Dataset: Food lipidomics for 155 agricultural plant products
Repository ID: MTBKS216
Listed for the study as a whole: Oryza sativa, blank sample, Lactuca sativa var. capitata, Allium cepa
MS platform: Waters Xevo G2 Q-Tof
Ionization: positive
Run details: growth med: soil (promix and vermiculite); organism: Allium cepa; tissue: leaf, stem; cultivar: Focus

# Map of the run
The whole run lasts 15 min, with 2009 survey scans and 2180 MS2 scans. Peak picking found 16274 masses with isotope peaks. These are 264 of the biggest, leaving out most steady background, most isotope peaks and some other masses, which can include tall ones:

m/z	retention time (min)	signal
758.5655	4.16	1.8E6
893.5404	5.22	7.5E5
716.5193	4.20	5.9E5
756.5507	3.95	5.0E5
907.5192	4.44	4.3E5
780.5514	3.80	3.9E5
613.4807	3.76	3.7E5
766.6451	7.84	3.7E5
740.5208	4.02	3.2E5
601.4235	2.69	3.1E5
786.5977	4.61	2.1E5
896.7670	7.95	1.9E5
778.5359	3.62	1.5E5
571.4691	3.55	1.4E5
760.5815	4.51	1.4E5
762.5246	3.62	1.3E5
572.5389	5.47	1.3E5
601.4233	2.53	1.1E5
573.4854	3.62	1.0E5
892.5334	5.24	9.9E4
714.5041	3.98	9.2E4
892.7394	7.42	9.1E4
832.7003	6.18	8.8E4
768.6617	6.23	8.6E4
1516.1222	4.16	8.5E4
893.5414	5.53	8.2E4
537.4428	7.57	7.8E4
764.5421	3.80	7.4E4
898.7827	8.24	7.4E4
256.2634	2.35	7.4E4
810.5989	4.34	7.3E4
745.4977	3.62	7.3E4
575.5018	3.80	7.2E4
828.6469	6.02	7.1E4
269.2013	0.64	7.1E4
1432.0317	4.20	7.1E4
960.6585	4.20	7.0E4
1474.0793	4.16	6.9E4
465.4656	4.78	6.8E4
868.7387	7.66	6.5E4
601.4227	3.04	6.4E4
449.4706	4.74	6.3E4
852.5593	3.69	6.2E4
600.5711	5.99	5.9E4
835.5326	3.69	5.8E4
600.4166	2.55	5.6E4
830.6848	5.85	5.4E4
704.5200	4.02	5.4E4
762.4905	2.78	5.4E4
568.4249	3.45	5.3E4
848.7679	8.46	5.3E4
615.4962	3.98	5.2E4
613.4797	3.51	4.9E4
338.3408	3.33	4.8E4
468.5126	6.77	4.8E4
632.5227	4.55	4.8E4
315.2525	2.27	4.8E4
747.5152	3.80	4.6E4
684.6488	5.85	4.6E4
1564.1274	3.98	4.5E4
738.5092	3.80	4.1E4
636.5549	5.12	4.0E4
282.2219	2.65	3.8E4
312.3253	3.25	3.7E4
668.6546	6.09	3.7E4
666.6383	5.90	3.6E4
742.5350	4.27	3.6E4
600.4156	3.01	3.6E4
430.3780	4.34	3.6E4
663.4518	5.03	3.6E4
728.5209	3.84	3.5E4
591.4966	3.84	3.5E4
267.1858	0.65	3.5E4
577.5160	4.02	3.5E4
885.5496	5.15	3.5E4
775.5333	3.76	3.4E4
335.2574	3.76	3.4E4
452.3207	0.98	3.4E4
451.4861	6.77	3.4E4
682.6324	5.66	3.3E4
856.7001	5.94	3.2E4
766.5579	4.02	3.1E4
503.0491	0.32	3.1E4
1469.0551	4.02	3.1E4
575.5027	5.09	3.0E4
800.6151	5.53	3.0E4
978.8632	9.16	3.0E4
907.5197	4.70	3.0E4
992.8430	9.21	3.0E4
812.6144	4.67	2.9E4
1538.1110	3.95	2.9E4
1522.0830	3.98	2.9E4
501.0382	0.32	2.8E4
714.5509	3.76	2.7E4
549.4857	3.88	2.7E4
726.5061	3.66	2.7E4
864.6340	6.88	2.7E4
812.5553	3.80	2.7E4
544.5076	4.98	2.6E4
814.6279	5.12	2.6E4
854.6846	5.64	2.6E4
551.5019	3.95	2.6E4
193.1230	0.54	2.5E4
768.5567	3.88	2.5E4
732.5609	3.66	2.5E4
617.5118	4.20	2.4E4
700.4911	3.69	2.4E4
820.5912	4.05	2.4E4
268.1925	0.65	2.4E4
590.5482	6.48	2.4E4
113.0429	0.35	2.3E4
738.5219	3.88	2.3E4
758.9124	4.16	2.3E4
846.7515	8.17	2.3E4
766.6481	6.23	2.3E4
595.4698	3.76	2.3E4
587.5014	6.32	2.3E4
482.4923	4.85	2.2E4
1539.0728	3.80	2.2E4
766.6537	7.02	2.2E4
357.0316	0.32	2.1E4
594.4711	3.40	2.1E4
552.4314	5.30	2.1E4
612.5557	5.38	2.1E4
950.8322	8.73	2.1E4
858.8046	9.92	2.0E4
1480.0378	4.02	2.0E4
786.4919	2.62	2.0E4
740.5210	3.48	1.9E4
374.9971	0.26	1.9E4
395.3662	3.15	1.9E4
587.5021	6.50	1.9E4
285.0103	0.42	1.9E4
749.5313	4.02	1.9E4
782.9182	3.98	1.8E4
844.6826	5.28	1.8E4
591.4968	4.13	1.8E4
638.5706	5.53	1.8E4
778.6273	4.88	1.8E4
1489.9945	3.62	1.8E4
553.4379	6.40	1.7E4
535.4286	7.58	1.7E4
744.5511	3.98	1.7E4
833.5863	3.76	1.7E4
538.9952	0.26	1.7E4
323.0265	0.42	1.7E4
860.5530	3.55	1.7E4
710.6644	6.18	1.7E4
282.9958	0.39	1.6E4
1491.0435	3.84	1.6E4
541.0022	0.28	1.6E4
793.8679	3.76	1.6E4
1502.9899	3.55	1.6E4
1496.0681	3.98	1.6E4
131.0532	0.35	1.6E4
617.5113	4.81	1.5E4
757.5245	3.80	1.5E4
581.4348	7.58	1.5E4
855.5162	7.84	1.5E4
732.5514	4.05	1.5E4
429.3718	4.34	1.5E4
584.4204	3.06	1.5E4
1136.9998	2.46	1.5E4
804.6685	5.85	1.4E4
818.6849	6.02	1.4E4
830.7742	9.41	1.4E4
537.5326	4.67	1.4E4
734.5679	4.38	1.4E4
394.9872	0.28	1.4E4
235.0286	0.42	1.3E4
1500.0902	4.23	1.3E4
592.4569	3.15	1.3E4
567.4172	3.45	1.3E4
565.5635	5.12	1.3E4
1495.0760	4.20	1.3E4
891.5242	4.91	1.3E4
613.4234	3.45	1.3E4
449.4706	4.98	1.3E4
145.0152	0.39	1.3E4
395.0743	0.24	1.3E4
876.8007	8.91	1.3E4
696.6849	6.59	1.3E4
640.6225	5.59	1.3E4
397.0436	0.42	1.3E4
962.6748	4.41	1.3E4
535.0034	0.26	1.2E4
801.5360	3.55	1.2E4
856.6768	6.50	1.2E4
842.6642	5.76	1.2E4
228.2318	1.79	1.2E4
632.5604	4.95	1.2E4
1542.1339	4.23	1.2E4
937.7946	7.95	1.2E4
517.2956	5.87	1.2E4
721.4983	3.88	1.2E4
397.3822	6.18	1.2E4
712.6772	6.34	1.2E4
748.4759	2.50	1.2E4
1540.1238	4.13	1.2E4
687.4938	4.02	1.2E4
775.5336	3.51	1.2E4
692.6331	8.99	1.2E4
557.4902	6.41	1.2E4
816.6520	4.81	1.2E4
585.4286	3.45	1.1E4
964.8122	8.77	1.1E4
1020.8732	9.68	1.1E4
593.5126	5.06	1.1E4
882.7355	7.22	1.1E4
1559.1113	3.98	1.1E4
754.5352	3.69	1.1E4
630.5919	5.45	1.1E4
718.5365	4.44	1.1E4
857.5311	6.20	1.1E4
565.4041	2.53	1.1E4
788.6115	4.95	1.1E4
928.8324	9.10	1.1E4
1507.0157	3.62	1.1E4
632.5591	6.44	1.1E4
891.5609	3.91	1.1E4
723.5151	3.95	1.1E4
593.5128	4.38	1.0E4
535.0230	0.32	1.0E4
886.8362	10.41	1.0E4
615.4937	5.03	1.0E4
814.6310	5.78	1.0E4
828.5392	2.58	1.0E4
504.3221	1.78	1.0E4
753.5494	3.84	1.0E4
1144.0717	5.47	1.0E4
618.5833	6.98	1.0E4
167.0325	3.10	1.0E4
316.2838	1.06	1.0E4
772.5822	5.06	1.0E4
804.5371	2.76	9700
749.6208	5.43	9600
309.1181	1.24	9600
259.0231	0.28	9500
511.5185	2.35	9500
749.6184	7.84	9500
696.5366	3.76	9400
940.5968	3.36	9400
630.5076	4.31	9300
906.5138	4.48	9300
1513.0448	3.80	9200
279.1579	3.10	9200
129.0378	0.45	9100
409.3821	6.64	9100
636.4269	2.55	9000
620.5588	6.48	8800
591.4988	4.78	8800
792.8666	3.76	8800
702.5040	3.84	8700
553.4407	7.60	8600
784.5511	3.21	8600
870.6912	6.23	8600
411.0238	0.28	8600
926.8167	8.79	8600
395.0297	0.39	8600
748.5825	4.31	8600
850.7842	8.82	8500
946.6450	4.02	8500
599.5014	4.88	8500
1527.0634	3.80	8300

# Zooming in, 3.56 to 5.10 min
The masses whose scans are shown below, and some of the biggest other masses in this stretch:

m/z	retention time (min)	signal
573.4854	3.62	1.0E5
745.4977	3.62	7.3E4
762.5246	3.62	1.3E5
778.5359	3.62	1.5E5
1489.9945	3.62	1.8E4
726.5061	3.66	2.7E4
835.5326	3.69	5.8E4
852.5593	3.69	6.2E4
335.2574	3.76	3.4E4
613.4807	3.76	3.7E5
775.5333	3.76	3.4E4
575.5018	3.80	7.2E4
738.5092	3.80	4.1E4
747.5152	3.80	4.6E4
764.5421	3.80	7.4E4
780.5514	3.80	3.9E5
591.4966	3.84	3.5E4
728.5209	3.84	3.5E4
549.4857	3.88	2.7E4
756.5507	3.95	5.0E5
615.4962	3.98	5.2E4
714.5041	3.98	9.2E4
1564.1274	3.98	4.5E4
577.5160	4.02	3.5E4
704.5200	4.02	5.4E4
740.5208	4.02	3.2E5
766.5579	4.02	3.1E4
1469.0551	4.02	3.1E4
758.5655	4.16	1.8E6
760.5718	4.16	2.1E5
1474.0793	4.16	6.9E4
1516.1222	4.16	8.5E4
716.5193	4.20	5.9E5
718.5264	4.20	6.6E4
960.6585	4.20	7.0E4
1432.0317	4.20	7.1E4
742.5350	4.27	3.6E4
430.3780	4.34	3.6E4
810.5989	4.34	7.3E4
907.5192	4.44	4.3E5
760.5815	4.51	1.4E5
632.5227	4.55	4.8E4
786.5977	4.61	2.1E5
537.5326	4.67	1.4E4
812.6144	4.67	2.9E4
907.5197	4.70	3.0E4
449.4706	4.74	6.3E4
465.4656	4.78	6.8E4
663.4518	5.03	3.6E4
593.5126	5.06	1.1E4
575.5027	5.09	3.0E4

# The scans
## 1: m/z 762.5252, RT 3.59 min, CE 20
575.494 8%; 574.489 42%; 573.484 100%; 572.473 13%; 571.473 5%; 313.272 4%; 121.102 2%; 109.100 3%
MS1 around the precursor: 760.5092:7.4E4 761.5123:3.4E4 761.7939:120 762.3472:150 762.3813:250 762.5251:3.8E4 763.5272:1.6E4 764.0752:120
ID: phosphatidylglycerol (or its isomer BMP); PG 34:3; C40H73O10P; [M+NH4]+.
Peak formulas, by exact mass:
  573.484 C37H65O4+
  571.473 C37H63O4+

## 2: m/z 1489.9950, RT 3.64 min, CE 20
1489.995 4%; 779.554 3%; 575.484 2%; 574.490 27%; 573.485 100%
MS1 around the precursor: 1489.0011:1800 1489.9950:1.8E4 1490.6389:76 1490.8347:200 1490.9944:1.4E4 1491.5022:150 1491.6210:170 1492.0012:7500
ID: Comes out with scan 1, and the two masses fit one molecule, C40H73O10P, as [M+NH4]+ there and [2M+H]+ here. So this ion is probably C80H147O20P2+.

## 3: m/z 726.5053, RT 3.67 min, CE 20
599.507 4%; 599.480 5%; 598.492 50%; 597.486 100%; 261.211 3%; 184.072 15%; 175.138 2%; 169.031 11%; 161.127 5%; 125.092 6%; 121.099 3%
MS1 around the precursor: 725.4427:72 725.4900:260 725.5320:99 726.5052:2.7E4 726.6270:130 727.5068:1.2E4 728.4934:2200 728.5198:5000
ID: Ion formula C40H73NO8P+; adduct and structure open.

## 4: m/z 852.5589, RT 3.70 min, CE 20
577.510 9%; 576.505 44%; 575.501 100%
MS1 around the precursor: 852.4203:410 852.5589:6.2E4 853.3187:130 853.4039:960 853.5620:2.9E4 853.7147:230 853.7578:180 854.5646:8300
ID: Lipid: PI 34:2 (C43H79O13P, [M+NH4]+). Only the total of carbons and double bonds is known.
Peak formulas, by exact mass:
  575.501 C37H67O4+

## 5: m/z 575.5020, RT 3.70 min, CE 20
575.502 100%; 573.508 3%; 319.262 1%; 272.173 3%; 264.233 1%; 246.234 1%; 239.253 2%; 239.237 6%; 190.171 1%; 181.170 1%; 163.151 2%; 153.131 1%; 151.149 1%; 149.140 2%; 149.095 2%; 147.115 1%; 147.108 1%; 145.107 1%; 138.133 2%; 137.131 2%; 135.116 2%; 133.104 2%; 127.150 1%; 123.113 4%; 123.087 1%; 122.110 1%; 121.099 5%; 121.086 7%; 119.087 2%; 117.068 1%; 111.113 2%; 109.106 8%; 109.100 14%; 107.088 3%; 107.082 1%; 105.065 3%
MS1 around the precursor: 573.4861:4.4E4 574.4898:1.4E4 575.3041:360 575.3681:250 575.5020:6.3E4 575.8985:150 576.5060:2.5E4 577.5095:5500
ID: Best ion formula, uncertain: C37H67O4+.

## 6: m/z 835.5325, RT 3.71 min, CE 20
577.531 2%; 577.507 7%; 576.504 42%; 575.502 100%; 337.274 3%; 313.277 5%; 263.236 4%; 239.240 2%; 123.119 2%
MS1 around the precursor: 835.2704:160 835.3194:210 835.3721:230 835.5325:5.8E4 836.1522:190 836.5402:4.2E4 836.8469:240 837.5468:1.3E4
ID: Elutes with scan 4, and together they fit one molecule, C43H79O13P, as [M+NH4]+ there and [M+H]+ here. A weak lead: PI 34:2, C43H79O13P, [M+H]+. (p = 0.64).
Peak formulas, by exact mass:
  575.502 C37H67O4+

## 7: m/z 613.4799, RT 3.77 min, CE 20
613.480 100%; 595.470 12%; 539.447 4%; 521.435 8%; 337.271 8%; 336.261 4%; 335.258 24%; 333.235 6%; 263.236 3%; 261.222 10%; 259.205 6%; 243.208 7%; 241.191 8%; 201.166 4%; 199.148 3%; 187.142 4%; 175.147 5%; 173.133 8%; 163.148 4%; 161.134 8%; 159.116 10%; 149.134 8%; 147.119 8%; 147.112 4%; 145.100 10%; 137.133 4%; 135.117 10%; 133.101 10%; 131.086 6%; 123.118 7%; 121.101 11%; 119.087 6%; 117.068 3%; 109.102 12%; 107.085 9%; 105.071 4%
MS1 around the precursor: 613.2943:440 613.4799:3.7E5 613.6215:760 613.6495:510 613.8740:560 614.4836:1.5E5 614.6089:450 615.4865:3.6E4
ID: Likely formula C39H64O5 ([M+H]+, ion C39H65O5+). (p = 0.94).
Peak formulas, by exact mass:
  613.480 C39H65O5+ (precursor)
  595.470 C39H63O4+ (H2O lost)
  539.447 C36H59O3+ (C3H6O2 lost)
  521.435 C36H57O2+ (C3H8O3 lost)
  335.258 C21H35O3+
  263.236 C18H31O+
  261.222 C18H29O+
  259.205 C18H27O+
  199.148 C15H19+
  173.133 C13H17+
  163.148 C12H19+
  159.116 C12H15+
  145.100 C11H13+
  137.133 C10H17+
  135.117 C10H15+
  133.101 C10H13+
  131.086 C10H11+
  123.118 C9H15+
  121.101 C9H13+
  119.087 C9H11+
  109.102 C8H13+
  107.085 C8H11+

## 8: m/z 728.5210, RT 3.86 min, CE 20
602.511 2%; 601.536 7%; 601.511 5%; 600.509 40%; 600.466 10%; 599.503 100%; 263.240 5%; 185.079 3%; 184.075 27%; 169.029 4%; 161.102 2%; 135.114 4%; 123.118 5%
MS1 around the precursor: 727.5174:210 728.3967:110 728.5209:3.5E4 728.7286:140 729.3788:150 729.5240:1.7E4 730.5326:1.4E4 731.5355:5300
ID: Best ion formula, uncertain: C40H75NO8P+. (p = 0.64).
Peak formulas, by exact mass:
  599.503 C39H67O4+
  184.075 C12H10NO+

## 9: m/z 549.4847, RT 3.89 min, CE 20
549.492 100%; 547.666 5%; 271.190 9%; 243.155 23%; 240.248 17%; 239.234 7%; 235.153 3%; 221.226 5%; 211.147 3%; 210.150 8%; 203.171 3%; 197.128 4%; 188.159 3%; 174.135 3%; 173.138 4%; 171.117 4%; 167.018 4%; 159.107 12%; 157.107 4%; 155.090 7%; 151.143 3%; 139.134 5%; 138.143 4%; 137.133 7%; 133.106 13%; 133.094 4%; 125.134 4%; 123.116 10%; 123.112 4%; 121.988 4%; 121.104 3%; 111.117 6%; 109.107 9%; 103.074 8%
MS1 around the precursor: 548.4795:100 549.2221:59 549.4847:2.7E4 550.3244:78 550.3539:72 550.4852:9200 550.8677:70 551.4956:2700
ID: Best ion formula, uncertain: C35H65O4+. A better scan would help confirm this.

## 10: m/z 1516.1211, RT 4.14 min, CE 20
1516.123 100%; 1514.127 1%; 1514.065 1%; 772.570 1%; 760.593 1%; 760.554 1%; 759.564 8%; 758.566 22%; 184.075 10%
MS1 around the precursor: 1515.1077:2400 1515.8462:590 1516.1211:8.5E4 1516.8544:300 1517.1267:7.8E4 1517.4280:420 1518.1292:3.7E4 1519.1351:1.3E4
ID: Ion formula C84H161N2O16P2+; adduct and structure open. This ion alone may not settle the call.

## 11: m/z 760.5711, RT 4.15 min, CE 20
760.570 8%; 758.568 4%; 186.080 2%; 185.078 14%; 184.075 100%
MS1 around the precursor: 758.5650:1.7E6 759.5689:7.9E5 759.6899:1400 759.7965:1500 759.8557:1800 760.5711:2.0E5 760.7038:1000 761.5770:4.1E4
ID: Probably PC 34:2, C42H80NO8P, as [M+H]+. The selected precursor is its M+2 isotope peak. (p = 0.74)

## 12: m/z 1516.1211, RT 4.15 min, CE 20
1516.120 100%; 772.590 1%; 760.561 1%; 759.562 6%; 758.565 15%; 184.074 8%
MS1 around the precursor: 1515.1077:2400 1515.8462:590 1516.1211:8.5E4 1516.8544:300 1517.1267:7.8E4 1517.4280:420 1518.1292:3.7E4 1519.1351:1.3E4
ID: Ion formula C84H161N2O16P2+; adduct and structure open. This ion alone may not settle the call.

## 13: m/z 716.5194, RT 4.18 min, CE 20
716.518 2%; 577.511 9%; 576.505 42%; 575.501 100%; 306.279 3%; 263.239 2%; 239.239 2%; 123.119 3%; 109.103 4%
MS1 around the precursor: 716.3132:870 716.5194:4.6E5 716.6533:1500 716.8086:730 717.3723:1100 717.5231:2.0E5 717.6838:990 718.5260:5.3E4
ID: [M+H]+ of PE 34:2, C39H74NO8P (rule-based lipid annotation). Only the total of carbons and double bonds is known.
Peak formulas, by exact mass:
  716.518 C39H75NO8P+ (precursor)
  575.501 C37H67O4+

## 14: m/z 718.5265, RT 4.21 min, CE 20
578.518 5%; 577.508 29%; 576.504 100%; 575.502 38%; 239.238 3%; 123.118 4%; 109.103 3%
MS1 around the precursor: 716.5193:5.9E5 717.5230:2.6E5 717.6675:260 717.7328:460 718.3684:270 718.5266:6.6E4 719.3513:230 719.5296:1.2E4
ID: Ion formula C39H75NO8P+; adduct and structure open. The selected precursor is its M+2 isotope peak. (p = 0.90)

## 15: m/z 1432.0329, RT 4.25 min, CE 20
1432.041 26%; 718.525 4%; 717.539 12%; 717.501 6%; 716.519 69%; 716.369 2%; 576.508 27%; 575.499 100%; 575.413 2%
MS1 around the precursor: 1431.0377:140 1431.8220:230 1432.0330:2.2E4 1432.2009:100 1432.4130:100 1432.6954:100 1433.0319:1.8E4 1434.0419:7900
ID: Elutes with scan 13, and together they fit one molecule, C39H74NO8P, as [M+H]+ there and [2M+H]+ here. The ion is then C78H149N2O16P2+.

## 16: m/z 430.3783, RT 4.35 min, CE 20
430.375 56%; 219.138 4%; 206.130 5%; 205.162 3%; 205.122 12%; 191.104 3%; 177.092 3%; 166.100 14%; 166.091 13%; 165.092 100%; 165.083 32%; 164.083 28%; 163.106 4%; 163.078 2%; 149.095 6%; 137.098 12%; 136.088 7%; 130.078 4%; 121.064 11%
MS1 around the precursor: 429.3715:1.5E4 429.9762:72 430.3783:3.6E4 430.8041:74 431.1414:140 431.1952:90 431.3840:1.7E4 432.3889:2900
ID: Best ion formula, uncertain: C29H49O2+. The selected precursor is its M+1 isotope peak. (p = 0.80)

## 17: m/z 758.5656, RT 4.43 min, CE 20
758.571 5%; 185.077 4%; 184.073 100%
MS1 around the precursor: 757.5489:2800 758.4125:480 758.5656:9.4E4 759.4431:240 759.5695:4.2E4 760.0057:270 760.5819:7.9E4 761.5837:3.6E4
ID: [M+H]+ of PC 34:2, C42H80NO8P. (p = 0.95).
Peak formulas, by exact mass:
  758.571 C42H81NO8P+ (precursor)
  184.073 C5H15NO4P+

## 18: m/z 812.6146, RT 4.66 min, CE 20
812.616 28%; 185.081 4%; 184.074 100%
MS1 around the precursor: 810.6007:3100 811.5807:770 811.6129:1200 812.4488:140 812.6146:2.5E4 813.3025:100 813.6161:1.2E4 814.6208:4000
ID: Probably PC 38:3, C46H86NO8P, as [M+H]+. (p = 0.88).
Peak formulas, by exact mass:
  812.616 C46H87NO8P+ (precursor)
  184.074 C5H15NO4P+

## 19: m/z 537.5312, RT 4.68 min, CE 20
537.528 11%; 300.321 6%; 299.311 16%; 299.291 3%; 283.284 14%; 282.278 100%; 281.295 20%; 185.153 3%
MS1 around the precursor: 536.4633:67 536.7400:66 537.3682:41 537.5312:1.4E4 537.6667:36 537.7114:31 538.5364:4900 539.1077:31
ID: Likely formula C34H68N2O2 ([M+H]+, ion C34H69N2O2+). A better scan would help confirm this. (p = 0.92).
Peak formulas, by exact mass:
  282.278 C18H36NO+
  281.295 C18H37N2+
Ranked candidates for C34H68N2O2 [M+H]+:
  N-[2-(hexadecanoylamino)ethyl]hexadecanamide, CCCCCCCCCCCCCCCC(=O)NCCNC(=O)CCCCCCCCCCCCCCC 44%
  2-hexyl-N-[2-(2-hexyldecanoylamino)ethyl]decanamide, CCCCCCCCC(CCCCCC)C(=O)NCCNC(=O)C(CCCCCC)CCCCCCCC 3%
  not listed 53%

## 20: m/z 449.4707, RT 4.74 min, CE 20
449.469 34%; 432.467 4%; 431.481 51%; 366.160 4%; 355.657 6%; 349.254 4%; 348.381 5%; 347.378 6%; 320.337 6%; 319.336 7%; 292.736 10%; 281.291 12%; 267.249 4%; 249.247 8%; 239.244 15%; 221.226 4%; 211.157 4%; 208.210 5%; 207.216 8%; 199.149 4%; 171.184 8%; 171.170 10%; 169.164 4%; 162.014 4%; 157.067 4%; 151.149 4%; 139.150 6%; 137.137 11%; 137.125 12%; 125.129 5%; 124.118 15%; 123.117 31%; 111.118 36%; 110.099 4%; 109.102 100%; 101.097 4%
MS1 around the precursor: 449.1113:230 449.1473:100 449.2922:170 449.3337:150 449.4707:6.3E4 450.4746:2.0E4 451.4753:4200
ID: Small ions: 123.117 C9H15+, 109.102 C8H13+.

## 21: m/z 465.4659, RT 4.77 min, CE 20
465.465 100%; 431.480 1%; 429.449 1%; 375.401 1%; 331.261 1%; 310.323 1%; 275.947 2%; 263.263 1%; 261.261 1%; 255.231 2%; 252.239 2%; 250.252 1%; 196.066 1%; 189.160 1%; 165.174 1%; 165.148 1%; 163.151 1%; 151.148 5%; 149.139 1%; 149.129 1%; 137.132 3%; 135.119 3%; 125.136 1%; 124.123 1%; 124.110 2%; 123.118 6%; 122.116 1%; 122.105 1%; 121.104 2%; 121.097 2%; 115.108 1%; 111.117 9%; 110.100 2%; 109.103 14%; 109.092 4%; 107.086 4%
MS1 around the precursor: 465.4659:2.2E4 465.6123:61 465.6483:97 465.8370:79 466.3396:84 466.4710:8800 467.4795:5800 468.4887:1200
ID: Best ion formula, uncertain: C31H61O2+. This ion alone may not settle the call.

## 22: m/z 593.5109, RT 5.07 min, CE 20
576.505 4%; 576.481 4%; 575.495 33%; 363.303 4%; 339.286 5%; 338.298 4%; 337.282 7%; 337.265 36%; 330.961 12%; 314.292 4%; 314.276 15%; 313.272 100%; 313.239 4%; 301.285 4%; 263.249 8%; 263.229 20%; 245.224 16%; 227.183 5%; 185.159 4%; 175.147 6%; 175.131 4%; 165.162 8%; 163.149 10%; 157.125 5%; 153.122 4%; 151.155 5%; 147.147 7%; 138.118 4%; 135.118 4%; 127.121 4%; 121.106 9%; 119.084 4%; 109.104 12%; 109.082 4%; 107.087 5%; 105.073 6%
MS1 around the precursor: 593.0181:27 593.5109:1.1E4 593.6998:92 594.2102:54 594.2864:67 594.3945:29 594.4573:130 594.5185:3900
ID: Best ion formula, uncertain: C37H69O5+.

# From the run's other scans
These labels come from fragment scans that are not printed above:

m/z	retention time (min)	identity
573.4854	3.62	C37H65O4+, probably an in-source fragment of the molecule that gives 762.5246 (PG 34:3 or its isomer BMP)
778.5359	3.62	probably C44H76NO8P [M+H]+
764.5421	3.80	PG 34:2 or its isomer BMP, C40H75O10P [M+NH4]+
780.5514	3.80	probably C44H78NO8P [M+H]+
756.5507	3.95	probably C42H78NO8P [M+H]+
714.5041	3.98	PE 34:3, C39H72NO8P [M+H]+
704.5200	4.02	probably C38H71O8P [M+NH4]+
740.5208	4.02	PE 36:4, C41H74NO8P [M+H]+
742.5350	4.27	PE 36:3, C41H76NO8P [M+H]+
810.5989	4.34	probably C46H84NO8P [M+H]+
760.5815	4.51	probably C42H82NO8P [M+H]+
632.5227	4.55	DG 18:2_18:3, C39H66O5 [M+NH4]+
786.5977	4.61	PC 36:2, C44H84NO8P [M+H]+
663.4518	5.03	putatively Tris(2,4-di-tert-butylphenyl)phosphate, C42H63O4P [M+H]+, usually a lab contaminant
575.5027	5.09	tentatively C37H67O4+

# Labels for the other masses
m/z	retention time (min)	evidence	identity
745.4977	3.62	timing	probably [M+H]+ of the molecule that gives 762.5246 (PG 34:3 or its isomer BMP)
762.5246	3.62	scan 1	PG 34:3 or its isomer BMP, C40H73O10P [M+NH4]+
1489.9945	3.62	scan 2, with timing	probably [2M+H]+ of the molecule that gives 762.5246 (PG 34:3 or its isomer BMP)
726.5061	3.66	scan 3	probably C40H73NO8P+
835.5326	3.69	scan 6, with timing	probably [M+H]+ of the molecule that gives 852.5593 (PI 34:2)
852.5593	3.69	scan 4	PI 34:2, C43H79O13P [M+NH4]+
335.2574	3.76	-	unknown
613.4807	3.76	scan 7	probably C39H64O5 [M+H]+
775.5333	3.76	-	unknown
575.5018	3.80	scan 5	tentatively C37H67O4+
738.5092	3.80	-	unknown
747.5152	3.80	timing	probably [M+H]+ of the molecule that gives 764.5421 (PG 34:2 or its isomer BMP)
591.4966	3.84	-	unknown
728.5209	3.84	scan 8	tentatively C40H75NO8P+
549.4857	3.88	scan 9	tentatively C35H65O4+
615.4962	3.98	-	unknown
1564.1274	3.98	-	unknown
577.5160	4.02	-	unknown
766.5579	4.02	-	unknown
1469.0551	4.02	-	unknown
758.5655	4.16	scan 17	PC 34:2, C42H80NO8P [M+H]+
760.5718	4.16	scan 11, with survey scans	probably an isotope peak of 758.5655
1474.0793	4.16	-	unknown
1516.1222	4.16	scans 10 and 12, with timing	probably [2M+H]+ of the molecule that gives 758.5655 (PC 34:2)
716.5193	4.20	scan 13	PE 34:2, C39H74NO8P [M+H]+
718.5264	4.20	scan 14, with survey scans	probably an isotope peak of 716.5193
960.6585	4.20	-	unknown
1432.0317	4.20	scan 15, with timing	probably [2M+H]+ of the molecule that gives 716.5193 (PE 34:2)
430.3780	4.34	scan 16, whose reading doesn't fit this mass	unknown
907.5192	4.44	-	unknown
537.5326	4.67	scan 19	probably C34H68N2O2 [M+H]+
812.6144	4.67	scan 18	likely PC 38:3, C46H86NO8P [M+H]+
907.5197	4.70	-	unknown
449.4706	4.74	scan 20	unknown
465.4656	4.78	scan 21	tentatively C31H61O2+
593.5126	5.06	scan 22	tentatively C37H69O5+

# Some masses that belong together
- At 3.62 min, 4 masses probably come from one molecule, PG 34:3 or its isomer BMP (C40H73O10P): 762.5246 [M+NH4]+, 745.4977 [M+H]+, 1489.9945 [2M+H]+ and 573.4854 fragment.
- At 3.69 min, 2 masses probably come from one molecule, PI 34:2 (C43H79O13P): 852.5593 [M+NH4]+ and 835.5326 [M+H]+.
- At 3.80 min, 2 masses probably come from one molecule, PG 34:2 or its isomer BMP (C40H75O10P): 764.5421 [M+NH4]+ and 747.5152 [M+H]+.
- At 4.16 min, 2 masses probably come from one molecule, PC 34:2 (C42H80NO8P): 758.5655 [M+H]+ and 1516.1222 [2M+H]+.
- At 4.20 min, 2 masses probably come from one molecule, PE 34:2 (C39H74NO8P): 716.5193 [M+H]+ and 1432.0317 [2M+H]+.